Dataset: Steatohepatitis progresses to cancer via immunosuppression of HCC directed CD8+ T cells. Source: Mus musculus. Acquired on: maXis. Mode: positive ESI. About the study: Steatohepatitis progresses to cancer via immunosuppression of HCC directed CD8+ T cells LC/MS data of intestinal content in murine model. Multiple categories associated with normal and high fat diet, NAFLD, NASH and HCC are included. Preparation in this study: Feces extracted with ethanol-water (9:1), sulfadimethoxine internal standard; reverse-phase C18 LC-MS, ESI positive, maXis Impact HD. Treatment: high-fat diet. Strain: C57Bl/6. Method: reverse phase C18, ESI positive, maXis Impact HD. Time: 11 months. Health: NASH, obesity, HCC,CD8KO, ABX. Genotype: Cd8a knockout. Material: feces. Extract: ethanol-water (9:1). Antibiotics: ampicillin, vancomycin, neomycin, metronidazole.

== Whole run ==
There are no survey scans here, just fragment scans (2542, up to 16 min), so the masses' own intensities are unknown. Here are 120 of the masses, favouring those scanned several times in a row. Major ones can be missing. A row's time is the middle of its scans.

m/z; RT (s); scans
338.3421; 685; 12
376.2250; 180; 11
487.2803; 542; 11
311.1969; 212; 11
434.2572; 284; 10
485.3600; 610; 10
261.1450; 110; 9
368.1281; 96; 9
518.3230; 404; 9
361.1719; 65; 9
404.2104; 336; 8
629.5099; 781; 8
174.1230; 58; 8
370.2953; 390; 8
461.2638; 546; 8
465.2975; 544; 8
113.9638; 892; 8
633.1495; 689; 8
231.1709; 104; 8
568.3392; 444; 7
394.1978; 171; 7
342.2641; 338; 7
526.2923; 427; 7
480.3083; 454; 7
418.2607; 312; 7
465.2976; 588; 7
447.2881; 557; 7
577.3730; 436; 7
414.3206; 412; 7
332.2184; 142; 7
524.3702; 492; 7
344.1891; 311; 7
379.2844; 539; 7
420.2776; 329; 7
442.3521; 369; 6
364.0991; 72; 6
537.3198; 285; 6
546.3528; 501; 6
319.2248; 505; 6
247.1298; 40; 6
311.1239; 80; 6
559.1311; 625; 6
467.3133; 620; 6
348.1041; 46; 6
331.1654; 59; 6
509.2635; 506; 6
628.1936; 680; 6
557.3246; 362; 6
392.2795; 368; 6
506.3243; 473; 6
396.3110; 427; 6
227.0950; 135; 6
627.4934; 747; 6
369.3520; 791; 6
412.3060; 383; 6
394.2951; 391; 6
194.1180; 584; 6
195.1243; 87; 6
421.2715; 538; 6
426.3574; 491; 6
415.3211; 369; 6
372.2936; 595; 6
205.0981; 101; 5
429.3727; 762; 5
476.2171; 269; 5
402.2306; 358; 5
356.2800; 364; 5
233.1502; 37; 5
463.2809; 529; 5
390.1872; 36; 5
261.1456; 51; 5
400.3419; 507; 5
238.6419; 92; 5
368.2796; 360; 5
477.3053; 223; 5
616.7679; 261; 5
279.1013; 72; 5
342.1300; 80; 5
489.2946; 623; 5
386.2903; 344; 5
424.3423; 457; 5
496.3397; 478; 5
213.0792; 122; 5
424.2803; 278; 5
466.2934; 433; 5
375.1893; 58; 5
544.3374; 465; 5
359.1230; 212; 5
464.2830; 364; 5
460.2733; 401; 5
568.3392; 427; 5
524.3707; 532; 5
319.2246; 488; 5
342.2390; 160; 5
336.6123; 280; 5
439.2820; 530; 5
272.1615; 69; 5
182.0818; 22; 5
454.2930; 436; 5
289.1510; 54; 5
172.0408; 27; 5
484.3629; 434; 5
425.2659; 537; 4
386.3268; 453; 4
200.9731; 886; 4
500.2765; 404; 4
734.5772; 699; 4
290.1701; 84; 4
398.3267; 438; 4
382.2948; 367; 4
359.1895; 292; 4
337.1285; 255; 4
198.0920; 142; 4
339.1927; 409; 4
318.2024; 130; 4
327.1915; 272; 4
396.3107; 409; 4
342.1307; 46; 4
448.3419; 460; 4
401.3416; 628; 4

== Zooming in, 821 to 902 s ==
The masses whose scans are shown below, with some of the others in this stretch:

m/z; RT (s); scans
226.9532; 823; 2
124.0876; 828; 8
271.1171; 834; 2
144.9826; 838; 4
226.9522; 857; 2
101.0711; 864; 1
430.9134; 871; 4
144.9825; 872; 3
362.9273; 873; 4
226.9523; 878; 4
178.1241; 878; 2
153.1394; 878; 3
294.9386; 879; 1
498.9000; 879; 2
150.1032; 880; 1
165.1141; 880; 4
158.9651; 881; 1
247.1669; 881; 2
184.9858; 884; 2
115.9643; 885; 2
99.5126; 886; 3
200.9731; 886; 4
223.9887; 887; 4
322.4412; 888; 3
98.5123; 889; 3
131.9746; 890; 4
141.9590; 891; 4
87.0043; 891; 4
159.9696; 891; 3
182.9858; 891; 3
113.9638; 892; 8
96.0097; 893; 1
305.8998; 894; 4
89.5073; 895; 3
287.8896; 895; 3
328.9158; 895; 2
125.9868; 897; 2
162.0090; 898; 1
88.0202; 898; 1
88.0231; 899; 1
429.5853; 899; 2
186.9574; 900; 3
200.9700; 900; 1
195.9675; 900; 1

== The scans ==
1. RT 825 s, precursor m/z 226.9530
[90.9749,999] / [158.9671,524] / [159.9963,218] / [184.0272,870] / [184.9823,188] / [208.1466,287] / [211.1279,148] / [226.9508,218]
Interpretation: Reads as salt cluster ion. This scan alone may not settle the call.

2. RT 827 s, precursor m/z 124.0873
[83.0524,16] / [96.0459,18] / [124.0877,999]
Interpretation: Best ion formula, uncertain: C6H10N3+. This scan alone may not settle the call.

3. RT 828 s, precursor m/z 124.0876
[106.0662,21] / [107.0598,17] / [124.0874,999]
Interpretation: Best ion formula, uncertain: C6H10N3+. This scan alone may not settle the call.

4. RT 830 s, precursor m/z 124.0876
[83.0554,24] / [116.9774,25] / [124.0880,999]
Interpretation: Composition C6H10N3+; not identified further. This scan alone may not settle the call.

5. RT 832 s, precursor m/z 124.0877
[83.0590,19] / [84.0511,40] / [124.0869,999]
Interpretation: Composition C6H10N3+; not identified further. This scan alone may not settle the call.

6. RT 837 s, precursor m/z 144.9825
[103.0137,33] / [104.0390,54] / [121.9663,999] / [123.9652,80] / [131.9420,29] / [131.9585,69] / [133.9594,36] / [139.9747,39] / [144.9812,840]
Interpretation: Best ion formula, uncertain: C5H2N2NaS+. This scan alone may not settle the call. Much of the strong signal is not assigned to this ion.

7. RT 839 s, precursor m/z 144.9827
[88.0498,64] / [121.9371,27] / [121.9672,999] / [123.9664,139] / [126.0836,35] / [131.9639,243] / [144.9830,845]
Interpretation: Best ion formula, uncertain: C5H2N2NaS+. This scan alone may not settle the call. Much of the strong signal is not assigned to this ion.

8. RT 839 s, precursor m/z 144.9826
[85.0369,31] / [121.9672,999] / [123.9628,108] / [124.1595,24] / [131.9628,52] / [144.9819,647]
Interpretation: Best ion formula, uncertain: C5H2N2NaS+. This scan alone may not settle the call. Much of the strong signal is not assigned to this ion.

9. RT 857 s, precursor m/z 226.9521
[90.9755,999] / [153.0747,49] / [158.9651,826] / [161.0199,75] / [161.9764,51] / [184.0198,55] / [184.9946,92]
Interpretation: Reads as salt cluster ion. This scan alone may not settle the call.

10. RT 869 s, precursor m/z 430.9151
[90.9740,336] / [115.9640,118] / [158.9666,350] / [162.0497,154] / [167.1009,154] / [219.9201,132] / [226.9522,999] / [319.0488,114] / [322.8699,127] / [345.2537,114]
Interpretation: Reads as salt cluster ion. This scan alone may not settle the call.

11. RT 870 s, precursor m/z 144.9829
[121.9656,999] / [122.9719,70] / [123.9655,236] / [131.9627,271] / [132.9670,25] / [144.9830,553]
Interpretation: Best ion formula, uncertain: C5H2N2NaS+. This scan alone may not settle the call. Much of the strong signal is not assigned to this ion.

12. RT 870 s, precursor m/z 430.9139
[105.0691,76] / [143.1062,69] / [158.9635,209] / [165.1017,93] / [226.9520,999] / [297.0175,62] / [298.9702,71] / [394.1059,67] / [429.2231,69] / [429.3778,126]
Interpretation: Reads as salt cluster ion. This scan alone may not settle the call.

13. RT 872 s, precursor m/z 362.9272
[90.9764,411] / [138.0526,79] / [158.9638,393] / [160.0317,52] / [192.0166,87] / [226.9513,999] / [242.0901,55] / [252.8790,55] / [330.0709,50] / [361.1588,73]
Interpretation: Reads as salt cluster ion.

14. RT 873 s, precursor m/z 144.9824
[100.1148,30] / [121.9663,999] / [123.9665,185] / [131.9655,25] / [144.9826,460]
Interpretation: Best ion formula, uncertain: C5H2N2NaS+. This scan alone may not settle the call. Much of the strong signal is not assigned to this ion.

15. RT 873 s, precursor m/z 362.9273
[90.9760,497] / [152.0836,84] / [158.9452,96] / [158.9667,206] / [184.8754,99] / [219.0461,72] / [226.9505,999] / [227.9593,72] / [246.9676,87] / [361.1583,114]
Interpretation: Reads as salt cluster ion.

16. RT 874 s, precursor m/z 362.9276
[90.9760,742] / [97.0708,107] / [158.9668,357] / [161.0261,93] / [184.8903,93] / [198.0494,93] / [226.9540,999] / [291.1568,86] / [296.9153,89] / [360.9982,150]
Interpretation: Reads as salt cluster ion.

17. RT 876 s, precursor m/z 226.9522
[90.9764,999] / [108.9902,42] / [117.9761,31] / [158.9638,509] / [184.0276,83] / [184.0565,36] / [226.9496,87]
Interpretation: Reads as salt cluster ion. This scan alone may not settle the call.

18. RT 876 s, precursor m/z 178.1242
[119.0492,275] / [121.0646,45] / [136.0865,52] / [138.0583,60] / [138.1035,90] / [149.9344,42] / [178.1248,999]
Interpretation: Ranked ion formulas (unconfirmed): C11H16NO+, score 0.34.

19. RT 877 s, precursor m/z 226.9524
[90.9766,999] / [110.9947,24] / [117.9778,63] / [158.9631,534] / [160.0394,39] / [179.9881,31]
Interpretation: Reads as salt cluster ion.

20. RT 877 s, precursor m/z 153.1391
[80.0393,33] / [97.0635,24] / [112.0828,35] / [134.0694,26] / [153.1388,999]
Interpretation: Best ion formula, uncertain: C9H17N2+. This scan alone may not settle the call.

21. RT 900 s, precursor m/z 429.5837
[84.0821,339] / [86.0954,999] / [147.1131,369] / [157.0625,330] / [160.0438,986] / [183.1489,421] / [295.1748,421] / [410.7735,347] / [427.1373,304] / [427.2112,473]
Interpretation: By mass alone: 86.0954 C5H12N+, 84.0821 C5H10N+.

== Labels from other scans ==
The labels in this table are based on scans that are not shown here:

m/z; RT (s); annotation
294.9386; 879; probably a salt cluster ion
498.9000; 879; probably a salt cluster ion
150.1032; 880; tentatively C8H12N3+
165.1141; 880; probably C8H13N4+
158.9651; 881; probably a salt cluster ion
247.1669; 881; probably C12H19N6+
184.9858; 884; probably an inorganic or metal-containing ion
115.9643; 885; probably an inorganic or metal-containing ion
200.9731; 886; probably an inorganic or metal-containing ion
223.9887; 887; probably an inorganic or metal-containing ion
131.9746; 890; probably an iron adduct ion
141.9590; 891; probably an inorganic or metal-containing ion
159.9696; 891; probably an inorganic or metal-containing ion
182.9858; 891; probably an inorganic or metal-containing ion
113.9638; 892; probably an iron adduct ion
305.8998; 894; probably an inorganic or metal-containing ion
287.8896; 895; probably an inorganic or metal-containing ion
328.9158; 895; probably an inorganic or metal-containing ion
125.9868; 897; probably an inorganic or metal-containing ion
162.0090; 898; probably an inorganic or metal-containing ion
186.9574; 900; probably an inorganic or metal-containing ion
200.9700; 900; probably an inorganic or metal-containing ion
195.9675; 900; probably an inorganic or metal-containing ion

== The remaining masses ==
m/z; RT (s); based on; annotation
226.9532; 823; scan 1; probably a salt cluster ion
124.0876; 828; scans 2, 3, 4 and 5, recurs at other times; tentatively C6H10N3+ (perhaps background, or a peak's tail)
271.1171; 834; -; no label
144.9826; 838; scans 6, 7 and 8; tentatively C5H2N2NaS+ (the spectrum may be mixed)
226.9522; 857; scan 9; probably a salt cluster ion
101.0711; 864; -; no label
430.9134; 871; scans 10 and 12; probably a salt cluster ion
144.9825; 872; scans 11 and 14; tentatively C5H2N2NaS+ (the spectrum may be mixed)
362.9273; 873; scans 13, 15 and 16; probably a salt cluster ion
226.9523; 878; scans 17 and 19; probably a salt cluster ion
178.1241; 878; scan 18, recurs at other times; no label (perhaps background, or a peak's tail)
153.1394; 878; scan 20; tentatively C9H17N2+
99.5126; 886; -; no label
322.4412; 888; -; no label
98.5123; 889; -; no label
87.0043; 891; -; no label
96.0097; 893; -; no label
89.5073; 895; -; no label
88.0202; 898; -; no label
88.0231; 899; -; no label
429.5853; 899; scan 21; no label